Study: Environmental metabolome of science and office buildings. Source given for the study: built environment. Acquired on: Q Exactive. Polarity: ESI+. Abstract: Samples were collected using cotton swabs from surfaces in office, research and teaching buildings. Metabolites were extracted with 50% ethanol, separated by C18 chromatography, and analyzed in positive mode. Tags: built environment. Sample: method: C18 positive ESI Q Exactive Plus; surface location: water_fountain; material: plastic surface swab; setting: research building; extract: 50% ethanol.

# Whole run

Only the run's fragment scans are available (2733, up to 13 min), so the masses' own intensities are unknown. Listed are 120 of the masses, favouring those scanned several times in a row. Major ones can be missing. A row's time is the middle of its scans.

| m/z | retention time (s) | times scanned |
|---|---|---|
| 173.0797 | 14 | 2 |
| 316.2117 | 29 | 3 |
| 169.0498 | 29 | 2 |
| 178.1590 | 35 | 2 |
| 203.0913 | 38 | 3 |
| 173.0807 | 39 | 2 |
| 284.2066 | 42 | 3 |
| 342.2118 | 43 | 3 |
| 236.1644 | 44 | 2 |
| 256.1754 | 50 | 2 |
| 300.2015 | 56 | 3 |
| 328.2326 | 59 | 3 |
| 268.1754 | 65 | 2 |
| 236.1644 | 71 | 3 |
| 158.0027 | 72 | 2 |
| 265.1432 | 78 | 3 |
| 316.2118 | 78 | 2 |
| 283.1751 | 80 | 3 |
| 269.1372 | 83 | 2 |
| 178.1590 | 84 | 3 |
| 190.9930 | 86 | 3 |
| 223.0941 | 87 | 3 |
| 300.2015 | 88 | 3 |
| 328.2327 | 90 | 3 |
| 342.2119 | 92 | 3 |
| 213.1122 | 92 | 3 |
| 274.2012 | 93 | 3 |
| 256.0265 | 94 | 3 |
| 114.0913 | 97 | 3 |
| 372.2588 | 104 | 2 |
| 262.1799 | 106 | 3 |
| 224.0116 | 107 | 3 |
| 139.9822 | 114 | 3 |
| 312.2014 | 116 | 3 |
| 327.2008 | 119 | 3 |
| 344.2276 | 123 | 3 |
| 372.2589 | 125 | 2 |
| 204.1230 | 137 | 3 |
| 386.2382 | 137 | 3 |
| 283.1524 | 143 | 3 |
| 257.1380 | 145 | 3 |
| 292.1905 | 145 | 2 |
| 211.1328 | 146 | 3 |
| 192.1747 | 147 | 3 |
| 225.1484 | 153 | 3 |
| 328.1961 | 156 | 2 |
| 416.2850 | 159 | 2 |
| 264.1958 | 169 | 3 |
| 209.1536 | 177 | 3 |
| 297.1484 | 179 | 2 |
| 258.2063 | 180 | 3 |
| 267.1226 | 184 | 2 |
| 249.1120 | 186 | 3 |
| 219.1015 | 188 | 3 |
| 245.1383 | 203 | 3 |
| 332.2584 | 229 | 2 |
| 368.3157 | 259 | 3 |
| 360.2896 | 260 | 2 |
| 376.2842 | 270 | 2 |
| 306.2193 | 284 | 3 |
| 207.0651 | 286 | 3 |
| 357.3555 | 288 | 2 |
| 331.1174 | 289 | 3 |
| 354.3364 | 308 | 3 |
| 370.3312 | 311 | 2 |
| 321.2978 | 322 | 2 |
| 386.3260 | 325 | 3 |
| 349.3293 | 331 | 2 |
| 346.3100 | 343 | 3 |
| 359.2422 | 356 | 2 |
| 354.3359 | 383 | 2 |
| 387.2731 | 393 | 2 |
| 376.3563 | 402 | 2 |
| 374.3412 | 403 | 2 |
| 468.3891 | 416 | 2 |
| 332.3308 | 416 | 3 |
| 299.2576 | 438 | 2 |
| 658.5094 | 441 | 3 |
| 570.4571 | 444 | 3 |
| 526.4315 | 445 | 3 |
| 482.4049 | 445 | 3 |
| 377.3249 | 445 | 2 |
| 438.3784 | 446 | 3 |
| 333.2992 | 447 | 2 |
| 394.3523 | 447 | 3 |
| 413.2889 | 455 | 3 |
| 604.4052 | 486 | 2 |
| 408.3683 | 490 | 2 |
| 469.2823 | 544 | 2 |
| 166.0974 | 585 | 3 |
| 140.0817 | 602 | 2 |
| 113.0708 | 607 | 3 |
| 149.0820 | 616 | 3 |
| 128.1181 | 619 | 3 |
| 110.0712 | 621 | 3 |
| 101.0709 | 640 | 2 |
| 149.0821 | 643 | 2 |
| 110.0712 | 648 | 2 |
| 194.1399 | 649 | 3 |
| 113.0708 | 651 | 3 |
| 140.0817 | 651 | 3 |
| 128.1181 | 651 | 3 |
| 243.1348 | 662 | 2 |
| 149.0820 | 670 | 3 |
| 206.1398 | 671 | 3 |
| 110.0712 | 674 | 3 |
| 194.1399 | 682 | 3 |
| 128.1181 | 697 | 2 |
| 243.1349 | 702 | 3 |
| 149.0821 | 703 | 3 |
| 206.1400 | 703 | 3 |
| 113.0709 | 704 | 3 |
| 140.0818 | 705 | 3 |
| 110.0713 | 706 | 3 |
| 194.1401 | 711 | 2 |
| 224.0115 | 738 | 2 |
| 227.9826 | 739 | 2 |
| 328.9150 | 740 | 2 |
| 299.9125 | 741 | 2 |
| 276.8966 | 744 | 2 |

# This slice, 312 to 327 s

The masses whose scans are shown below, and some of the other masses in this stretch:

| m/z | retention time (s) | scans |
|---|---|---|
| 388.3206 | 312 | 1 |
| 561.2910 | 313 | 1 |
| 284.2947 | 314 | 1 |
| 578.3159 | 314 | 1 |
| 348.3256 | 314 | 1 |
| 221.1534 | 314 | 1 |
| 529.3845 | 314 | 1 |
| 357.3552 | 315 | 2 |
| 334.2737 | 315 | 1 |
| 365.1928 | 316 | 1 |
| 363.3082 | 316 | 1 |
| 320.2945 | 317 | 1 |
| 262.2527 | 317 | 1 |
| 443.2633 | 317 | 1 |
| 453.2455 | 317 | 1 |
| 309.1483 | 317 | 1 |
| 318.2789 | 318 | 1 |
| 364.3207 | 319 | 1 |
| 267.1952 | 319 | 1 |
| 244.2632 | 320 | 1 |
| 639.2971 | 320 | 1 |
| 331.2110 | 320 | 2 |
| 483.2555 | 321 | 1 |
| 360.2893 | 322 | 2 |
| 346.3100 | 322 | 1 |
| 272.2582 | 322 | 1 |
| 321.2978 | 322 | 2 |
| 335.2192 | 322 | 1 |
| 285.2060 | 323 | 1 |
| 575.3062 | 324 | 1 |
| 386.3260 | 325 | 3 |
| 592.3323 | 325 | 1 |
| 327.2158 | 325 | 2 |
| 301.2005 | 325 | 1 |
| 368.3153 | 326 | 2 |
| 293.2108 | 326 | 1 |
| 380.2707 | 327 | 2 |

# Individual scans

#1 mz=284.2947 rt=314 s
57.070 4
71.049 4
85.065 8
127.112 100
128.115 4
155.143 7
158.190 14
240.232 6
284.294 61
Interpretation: The ion is C18H38NO+.
Annotated peaks:
  m/z 57.070 C4H9+
  m/z 71.049 C4H7O+
  m/z 85.065 C5H9O+
  m/z 127.112 C8H15O+
  m/z 155.143 C10H19O+
  m/z 158.190 C10H24N+
  m/z 240.232 C15H30NO+ (C3H8 lost)
  m/z 284.294 C18H38NO+ precursor

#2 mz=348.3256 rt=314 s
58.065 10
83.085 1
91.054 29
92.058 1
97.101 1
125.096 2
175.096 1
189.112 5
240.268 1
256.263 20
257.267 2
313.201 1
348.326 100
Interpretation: The ion is C23H42NO+. Class: Benzene and substituted derivatives.
Annotated peaks:
  m/z 58.065 C3H8N+
  m/z 91.054 C7H7+
  m/z 97.101 C7H13+
  m/z 125.096 C8H13O+
  m/z 256.263 C16H34NO+ (C7H8 lost)
  m/z 348.326 C23H42NO+ precursor

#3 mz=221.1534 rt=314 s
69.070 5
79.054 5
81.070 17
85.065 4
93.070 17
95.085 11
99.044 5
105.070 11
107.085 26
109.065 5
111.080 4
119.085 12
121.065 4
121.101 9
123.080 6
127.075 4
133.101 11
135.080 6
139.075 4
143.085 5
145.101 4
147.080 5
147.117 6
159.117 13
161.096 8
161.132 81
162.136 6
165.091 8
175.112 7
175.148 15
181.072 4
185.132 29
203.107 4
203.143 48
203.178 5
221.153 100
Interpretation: The ion is C14H21O2+.
Annotated peaks:
  m/z 69.070 C5H9+
  m/z 79.054 C6H7+
  m/z 81.070 C6H9+
  m/z 85.065 C5H9O+
  m/z 93.070 C7H9+
  m/z 95.085 C7H11+
  m/z 99.044 C5H7O2+
  m/z 105.070 C8H9+
  m/z 107.085 C8H11+
  m/z 109.065 C7H9O+
  m/z 111.080 C7H11O+
  m/z 119.085 C9H11+
  m/z 121.065 C8H9O+
  m/z 121.101 C9H13+
  m/z 123.080 C8H11O+ (C6H10O lost)
  m/z 127.075 C7H11O2+ (C7H10 lost)
  m/z 133.101 C10H13+ (C4H8O2 lost)
  m/z 135.080 C9H11O+ (C5H10O lost)
  m/z 139.075 C8H11O2+ (C6H10 lost)
  m/z 143.085 C11H11+
  m/z 145.101 C11H13+ (C3H8O2 lost)
  m/z 147.080 C10H11O+ (C4H10O lost)
  m/z 147.117 C11H15+ (C3H6O2 lost)
  m/z 159.117 C12H15+ (C2H6O2 lost)
  m/z 161.096 C11H13O+ (C3H8O lost)
  m/z 161.132 C12H17+ (C2H4O2 lost)
  m/z 165.091 C10H13O2+ (C4H8 lost)
  m/z 175.112 C12H15O+ (C2H6O lost)
  m/z 175.148 C13H19+ (CH2O2 lost)
  m/z 185.132 C14H17+ (2 H2O lost)
  m/z 203.143 C14H19O+ (H2O lost)
  m/z 221.153 C14H21O2+ precursor

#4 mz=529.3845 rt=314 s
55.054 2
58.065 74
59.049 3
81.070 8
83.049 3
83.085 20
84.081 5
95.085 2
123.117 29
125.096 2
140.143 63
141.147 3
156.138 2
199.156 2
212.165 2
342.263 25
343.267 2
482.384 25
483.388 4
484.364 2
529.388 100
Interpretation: Formula candidates: C28H53N2O7+, score 0.73. Assuming C28H53N2O7+: assigned ions: 342.263 C19H36NO4+, 140.143 C9H18N+, 123.117 C9H15+, 84.081 C5H10N+, 83.085 C6H11+, 81.070 C6H9+, 59.049 C3H7O+, 58.065 C3H8N+.

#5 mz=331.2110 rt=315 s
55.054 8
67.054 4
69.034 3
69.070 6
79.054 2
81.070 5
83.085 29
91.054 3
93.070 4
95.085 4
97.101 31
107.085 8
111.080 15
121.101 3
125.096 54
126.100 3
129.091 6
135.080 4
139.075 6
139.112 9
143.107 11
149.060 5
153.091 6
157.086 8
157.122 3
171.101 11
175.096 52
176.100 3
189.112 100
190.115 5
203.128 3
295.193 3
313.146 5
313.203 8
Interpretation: C17H31O6+; most likely C17H30O6 as [M+H]+. No structure assigned.
Annotated peaks:
  m/z 55.054 C4H7+
  m/z 67.054 C5H7+
  m/z 69.070 C5H9+
  m/z 81.070 C6H9+
  m/z 83.085 C6H11+
  m/z 97.101 C7H13+
  m/z 107.085 C8H11+
  m/z 111.080 C7H11O+
  m/z 125.096 C8H13O+
  m/z 129.091 C7H13O2+
  m/z 139.075 C8H11O2+
  m/z 139.112 C9H15O+
  m/z 143.107 C8H15O2+
  m/z 149.060 C9H9O2+
  m/z 153.091 C9H13O2+
  m/z 157.086 C8H13O3+
  m/z 171.101 C9H15O3+
  m/z 175.096 C8H15O4+
  m/z 189.112 C9H17O4+

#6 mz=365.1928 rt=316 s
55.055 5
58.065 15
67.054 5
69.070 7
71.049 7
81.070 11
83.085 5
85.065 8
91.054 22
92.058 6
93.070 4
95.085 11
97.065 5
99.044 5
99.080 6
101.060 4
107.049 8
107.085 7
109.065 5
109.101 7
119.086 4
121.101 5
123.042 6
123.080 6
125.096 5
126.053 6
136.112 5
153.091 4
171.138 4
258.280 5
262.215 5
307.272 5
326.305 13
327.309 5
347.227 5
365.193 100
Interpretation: Ion formula probably C18H30NaO6+. A better scan would help confirm this.
Annotated peaks:
  m/z 55.055 C4H7+
  m/z 67.054 C5H7+
  m/z 69.070 C5H9+
  m/z 71.049 C4H7O+
  m/z 81.070 C6H9+
  m/z 83.085 C6H11+
  m/z 85.065 C5H9O+
  m/z 91.054 C7H7+
  m/z 93.070 C7H9+
  m/z 95.085 C7H11+
  m/z 97.065 C6H9O+
  m/z 99.044 C5H7O2+
  m/z 99.080 C6H11O+
  m/z 101.060 C5H9O2+
  m/z 107.049 C7H7O+
  m/z 107.085 C8H11+
  m/z 109.065 C7H9O+
  m/z 109.101 C8H13+
  m/z 119.086 C9H11+
  m/z 121.101 C9H13+
  m/z 123.042 C5H8NaO2+
  m/z 123.080 C8H11O+
  m/z 125.096 C8H13O+
  m/z 153.091 C9H13O2+
  m/z 171.138 C10H19O2+
  m/z 365.193 C18H30NaO6+ precursor

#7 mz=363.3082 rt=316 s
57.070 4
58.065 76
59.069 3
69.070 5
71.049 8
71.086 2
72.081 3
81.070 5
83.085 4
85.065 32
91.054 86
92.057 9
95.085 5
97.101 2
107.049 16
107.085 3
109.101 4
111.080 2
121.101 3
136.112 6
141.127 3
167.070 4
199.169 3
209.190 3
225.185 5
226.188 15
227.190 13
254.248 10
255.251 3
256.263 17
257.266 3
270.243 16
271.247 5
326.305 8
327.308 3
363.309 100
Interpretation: Small ions: 136.112 C9H14N+, 107.049 C7H7O+, 95.085 C7H11+, 91.054 C7H7+, 85.065 C5H9O+, 81.070 C6H9+, 71.049 C4H7O+, 69.070 C5H9+, 58.065 C3H8N+. Possible markers: 91.054 (benzyl or tropylium).

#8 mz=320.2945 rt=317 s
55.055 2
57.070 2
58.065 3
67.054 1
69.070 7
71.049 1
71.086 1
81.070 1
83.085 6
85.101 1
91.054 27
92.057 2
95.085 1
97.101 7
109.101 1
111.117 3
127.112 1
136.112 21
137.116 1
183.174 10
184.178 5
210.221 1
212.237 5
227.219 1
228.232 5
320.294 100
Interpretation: The ion is C21H38NO+. Class: Benzene and substituted derivatives.
Annotated peaks:
  m/z 55.055 C4H7+
  m/z 57.070 C4H9+
  m/z 58.065 C3H8N+
  m/z 69.070 C5H9+
  m/z 71.086 C5H11+
  m/z 83.085 C6H11+
  m/z 91.054 C7H7+
  m/z 97.101 C7H13+
  m/z 111.117 C8H15+
  m/z 136.112 C9H14N+
  m/z 183.174 C12H23O+
  m/z 212.237 C14H30N+
  m/z 228.232 C14H30NO+ (C7H8 lost)
  m/z 320.294 C21H38NO+ precursor

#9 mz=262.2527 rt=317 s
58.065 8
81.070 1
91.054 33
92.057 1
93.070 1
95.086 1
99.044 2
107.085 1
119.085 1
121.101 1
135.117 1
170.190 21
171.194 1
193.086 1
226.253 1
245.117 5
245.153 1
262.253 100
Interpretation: C18H32N+; most likely C18H31N as [M+H]+. No structure assigned. Class: Benzene and substituted derivatives.
Annotated peaks:
  m/z 58.065 C3H8N+
  m/z 91.054 C7H7+
  m/z 170.190 C11H24N+ (C7H8 lost)
  m/z 262.253 C18H32N+ precursor

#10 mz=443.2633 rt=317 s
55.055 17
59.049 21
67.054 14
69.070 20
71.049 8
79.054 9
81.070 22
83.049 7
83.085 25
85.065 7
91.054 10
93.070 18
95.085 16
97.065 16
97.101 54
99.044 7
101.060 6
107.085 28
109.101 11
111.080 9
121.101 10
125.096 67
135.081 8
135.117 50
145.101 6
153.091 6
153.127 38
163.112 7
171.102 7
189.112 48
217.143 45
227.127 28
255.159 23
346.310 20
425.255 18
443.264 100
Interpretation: The ion is C23H39O8+.
Annotated peaks:
  m/z 55.055 C4H7+
  m/z 59.049 C3H7O+
  m/z 67.054 C5H7+
  m/z 69.070 C5H9+
  m/z 71.049 C4H7O+
  m/z 79.054 C6H7+
  m/z 81.070 C6H9+
  m/z 83.049 C5H7O+
  m/z 83.085 C6H11+
  m/z 85.065 C5H9O+
  m/z 91.054 C7H7+
  m/z 93.070 C7H9+
  m/z 95.085 C7H11+
  m/z 97.065 C6H9O+
  m/z 97.101 C7H13+
  m/z 99.044 C5H7O2+
  m/z 101.060 C5H9O2+
  m/z 107.085 C8H11+
  m/z 109.101 C8H13+
  m/z 111.080 C7H11O+
  m/z 121.101 C9H13+
  m/z 125.096 C8H13O+
  m/z 135.081 C9H11O+
  m/z 135.117 C10H15+
  m/z 145.101 C11H13+
  m/z 153.091 C9H13O2+
  m/z 153.127 C10H17O+
  m/z 163.112 C11H15O+
  m/z 171.102 C9H15O3+
  m/z 189.112 C9H17O4+
  m/z 217.143 C11H21O4+
  m/z 227.127 C12H19O4+
  m/z 255.159 C14H23O4+
  m/z 443.264 C23H39O8+ precursor

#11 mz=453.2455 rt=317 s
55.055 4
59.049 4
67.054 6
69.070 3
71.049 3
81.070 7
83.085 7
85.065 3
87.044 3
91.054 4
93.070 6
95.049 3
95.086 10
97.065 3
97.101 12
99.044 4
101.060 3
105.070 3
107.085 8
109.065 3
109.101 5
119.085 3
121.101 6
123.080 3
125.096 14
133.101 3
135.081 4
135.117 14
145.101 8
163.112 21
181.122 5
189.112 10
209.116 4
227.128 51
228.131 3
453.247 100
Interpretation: The ion is C22H38NaO8+. Another ion of the same compound would help confirm this.
Annotated peaks:
  m/z 55.055 C4H7+
  m/z 59.049 C3H7O+
  m/z 67.054 C5H7+
  m/z 69.070 C5H9+
  m/z 71.049 C4H7O+
  m/z 81.070 C6H9+
  m/z 83.085 C6H11+
  m/z 85.065 C5H9O+
  m/z 87.044 C4H7O2+
  m/z 91.054 C7H7+
  m/z 93.070 C7H9+
  m/z 95.049 C6H7O+
  m/z 95.086 C7H11+
  m/z 97.065 C6H9O+
  m/z 97.101 C7H13+
  m/z 99.044 C5H7O2+
  m/z 101.060 C5H9O2+
  m/z 105.070 C8H9+
  m/z 107.085 C8H11+
  m/z 109.065 C7H9O+
  m/z 109.101 C8H13+
  m/z 119.085 C9H11+
  m/z 121.101 C9H13+
  m/z 123.080 C8H11O+
  m/z 125.096 C8H13O+
  m/z 133.101 C10H13+
  m/z 135.081 C9H11O+
  m/z 135.117 C10H15+
  m/z 145.101 C11H13+
  m/z 163.112 C11H15O+
  m/z 181.122 C11H17O2+
  m/z 189.112 C9H17O4+
  m/z 209.116 C12H17O3+
  m/z 227.128 C12H19O4+
  m/z 453.247 C22H38NaO8+ precursor

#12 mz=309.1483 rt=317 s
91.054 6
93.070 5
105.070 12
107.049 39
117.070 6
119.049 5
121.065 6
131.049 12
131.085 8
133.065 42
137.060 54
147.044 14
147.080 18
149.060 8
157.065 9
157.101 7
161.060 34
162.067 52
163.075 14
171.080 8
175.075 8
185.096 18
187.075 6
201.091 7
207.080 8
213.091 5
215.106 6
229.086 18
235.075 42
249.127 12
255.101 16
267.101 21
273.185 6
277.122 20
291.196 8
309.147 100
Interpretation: The ion is C20H21O3+.
Annotated peaks:
  m/z 91.054 C7H7+
  m/z 93.070 C7H9+
  m/z 105.070 C8H9+
  m/z 107.049 C7H7O+
  m/z 117.070 C9H9+
  m/z 119.049 C8H7O+
  m/z 121.065 C8H9O+
  m/z 131.049 C9H7O+
  m/z 131.085 C10H11+
  m/z 133.065 C9H9O+
  m/z 137.060 C8H9O2+
  m/z 147.044 C9H7O2+
  m/z 147.080 C10H11O+
  m/z 149.060 C9H9O2+
  m/z 157.065 C11H9O+
  m/z 157.101 C12H13+
  m/z 161.060 C10H9O2+
  m/z 162.067 C10H10O2+•
  m/z 163.075 C10H11O2+
  m/z 171.080 C12H11O+
  m/z 175.075 C11H11O2+
  m/z 185.096 C13H13O+
  m/z 187.075 C12H11O2+
  m/z 201.091 C13H13O2+
  m/z 207.080 C15H11O+
  m/z 213.091 C14H13O2+ (C6H8O lost)
  m/z 215.106 C14H15O2+ (C6H6O lost)
  m/z 229.086 C14H13O3+ (C6H8 lost)
  m/z 235.075 C16H11O2+ (C4H10O lost)
  m/z 249.127 C18H17O+ (C2H4O2 lost)
  m/z 255.101 C16H15O3+ (C4H6 lost)
  m/z 267.101 C17H15O3+ (C3H6 lost)
  m/z 277.122 C19H17O2+ (CH4O lost)
  m/z 309.147 C20H21O3+ precursor

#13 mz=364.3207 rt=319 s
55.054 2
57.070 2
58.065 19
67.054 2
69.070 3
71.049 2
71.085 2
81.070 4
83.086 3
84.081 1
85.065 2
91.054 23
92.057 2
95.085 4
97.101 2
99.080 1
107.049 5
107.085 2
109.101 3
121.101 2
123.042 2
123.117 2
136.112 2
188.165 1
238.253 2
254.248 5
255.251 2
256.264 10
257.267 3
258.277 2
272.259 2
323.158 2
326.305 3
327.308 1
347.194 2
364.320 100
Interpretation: The ion is C23H42NO2+. Class: Benzene and substituted derivatives.
Annotated peaks:
  m/z 55.054 C4H7+
  m/z 57.070 C4H9+
  m/z 58.065 C3H8N+
  m/z 67.054 C5H7+
  m/z 69.070 C5H9+
  m/z 71.049 C4H7O+
  m/z 71.085 C5H11+
  m/z 81.070 C6H9+
  m/z 83.086 C6H11+
  m/z 84.081 C5H10N+
  m/z 85.065 C5H9O+
  m/z 91.054 C7H7+
  m/z 95.085 C7H11+
  m/z 97.101 C7H13+
  m/z 99.080 C6H11O+
  m/z 107.049 C7H7O+
  m/z 107.085 C8H11+
  m/z 109.101 C8H13+
  m/z 121.101 C9H13+
  m/z 123.117 C9H15+
  m/z 136.112 C9H14N+
  m/z 188.165 C10H22NO2+
  m/z 238.253 C16H32N+
  m/z 254.248 C16H32NO+
  m/z 256.264 C16H34NO+
  m/z 272.259 C16H34NO2+ (C7H8 lost)
  m/z 326.305 C20H40NO2+ (C3H2 lost)
  m/z 364.320 C23H42NO2+ precursor

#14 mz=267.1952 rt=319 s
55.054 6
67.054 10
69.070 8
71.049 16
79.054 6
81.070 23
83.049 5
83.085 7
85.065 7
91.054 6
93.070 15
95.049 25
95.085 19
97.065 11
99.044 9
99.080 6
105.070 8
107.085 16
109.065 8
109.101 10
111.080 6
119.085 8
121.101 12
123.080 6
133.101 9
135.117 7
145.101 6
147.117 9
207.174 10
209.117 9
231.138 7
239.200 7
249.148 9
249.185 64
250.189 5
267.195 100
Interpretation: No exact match. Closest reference: FA 18:2;O3 ([M+H-2H2O]+ 293.2111), shifted by -26.0157 (-C2H2). Ion formula C16H27O3+. The scaffold is a hypothesis.
Annotated peaks:
  m/z 55.054 C4H7+
  m/z 67.054 C5H7+
  m/z 69.070 C5H9+
  m/z 71.049 C4H7O+
  m/z 79.054 C6H7+
  m/z 81.070 C6H9+
  m/z 83.049 C5H7O+
  m/z 83.085 C6H11+
  m/z 91.054 C7H7+
  m/z 93.070 C7H9+
  m/z 95.049 C6H7O+
  m/z 95.085 C7H11+
  m/z 97.065 C6H9O+
  m/z 99.080 C6H11O+
  m/z 105.070 C8H9+
  m/z 107.085 C8H11+
  m/z 109.065 C7H9O+
  m/z 109.101 C8H13+
  m/z 111.080 C7H11O+
  m/z 119.085 C9H11+
  m/z 121.101 C9H13+
  m/z 123.080 C8H11O+
  m/z 133.101 C10H13+
  m/z 135.117 C10H15+
  m/z 145.101 C11H13+
  m/z 147.117 C11H15+
  m/z 249.185 C16H25O2+ (H2O lost)
  m/z 267.195 C16H27O3+ precursor

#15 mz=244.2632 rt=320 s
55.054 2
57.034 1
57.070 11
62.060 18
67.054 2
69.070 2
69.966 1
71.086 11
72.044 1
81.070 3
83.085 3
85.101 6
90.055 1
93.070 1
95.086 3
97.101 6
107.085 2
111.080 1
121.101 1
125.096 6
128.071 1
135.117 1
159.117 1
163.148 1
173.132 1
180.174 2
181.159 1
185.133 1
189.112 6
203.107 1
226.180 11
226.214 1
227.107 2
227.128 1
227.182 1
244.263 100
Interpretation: C15H34NO+; most likely C15H33NO as [M+H]+. No structure assigned.
Annotated peaks:
  m/z 55.054 C4H7+
  m/z 57.034 C3H5O+
  m/z 57.070 C4H9+
  m/z 62.060 C2H8NO+
  m/z 67.054 C5H7+
  m/z 69.070 C5H9+
  m/z 71.086 C5H11+
  m/z 81.070 C6H9+
  m/z 83.085 C6H11+
  m/z 85.101 C6H13+
  m/z 95.086 C7H11+
  m/z 97.101 C7H13+
  m/z 244.263 C15H34NO+ precursor
Candidates for C15H33NO [M+H]+, with the chance of each:
  23% 2-(tridecan-2-ylamino)ethanol, CCCCCCCCCCCC(C)NCCO
  77% none of these

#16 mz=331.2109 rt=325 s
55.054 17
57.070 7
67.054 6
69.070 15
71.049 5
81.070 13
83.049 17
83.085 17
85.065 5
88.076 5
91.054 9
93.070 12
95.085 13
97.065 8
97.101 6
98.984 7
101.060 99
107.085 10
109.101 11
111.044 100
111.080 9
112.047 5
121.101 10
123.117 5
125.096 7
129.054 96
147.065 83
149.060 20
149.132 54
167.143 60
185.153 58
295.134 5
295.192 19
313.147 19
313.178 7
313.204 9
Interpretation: C17H31O6+; most likely C17H30O6 as [M+H]+. No structure assigned.
Annotated peaks:
  m/z 55.054 C4H7+
  m/z 57.070 C4H9+
  m/z 67.054 C5H7+
  m/z 69.070 C5H9+
  m/z 71.049 C4H7O+
  m/z 81.070 C6H9+
  m/z 83.049 C5H7O+
  m/z 83.085 C6H11+
  m/z 85.065 C5H9O+
  m/z 91.054 C7H7+
  m/z 93.070 C7H9+
  m/z 95.085 C7H11+
  m/z 97.065 C6H9O+
  m/z 97.101 C7H13+
  m/z 101.060 C5H9O2+
  m/z 107.085 C8H11+
  m/z 109.101 C8H13+
  m/z 111.044 C6H7O2+
  m/z 111.080 C7H11O+
  m/z 121.101 C9H13+
  m/z 123.117 C9H15+
  m/z 125.096 C8H13O+
  m/z 129.054 C6H9O3+
  m/z 147.065 C6H11O4+
  m/z 149.060 C9H9O2+
  m/z 149.132 C11H17+
  m/z 167.143 C11H19O+
  m/z 185.153 C11H21O2+
Candidates for C17H30O6 [M+H]+, with the chance of each:
  8% O=C(O)CCCCCCCCCCOC(=O)CCCCC(=O)O (in silico)
  3% CCCCCCCCC(CC(=O)O)OC(=O)CCCCC(=O)O (in silico)
  89% none of these

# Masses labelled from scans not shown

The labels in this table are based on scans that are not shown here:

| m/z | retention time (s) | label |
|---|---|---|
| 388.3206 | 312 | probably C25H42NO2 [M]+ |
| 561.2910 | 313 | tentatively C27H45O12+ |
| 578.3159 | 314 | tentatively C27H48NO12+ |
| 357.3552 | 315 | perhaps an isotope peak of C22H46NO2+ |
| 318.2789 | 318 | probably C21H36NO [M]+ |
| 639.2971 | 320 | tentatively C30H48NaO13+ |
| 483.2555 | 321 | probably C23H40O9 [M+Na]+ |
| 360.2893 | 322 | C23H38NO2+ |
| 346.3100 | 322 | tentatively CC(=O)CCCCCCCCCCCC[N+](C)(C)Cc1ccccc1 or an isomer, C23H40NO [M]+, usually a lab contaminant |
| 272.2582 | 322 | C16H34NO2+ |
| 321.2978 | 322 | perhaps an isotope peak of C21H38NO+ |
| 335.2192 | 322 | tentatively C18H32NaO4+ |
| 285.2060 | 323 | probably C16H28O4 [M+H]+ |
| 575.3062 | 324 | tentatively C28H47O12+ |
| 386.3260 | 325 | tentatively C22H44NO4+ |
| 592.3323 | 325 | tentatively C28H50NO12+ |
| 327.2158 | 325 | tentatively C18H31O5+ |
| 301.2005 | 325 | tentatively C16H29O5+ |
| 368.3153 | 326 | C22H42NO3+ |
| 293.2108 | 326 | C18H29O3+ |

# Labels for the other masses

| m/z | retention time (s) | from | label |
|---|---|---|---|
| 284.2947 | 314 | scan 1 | C18H38NO+ |
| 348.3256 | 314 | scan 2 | C23H42NO+ |
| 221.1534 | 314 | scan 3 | C14H21O2+ |
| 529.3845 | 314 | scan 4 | unknown |
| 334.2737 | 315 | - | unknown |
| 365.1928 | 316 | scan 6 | tentatively C18H30NaO6+ |
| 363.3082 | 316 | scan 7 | unknown |
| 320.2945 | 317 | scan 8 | C21H38NO+ |
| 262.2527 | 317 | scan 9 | probably C18H31N [M+H]+ |
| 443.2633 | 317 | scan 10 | C23H39O8+ |
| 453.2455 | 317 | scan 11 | probably C22H38NaO8+ |
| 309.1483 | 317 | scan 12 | C20H21O3+ |
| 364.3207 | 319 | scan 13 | C23H42NO2+ |
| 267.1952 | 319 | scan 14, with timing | probably [M+H-H2O]+ of the molecule that gives 285.2060 (C16H28O4) |
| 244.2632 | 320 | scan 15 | probably C15H33NO [M+H]+ |
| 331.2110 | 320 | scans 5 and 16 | probably C17H30O6 [M+H]+ |
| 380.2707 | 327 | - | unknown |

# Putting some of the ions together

- At 323 s, 2 masses probably come from one molecule, C16H28O4: 285.2060 [M+H]+ and 267.1952 [M+H-H2O]+.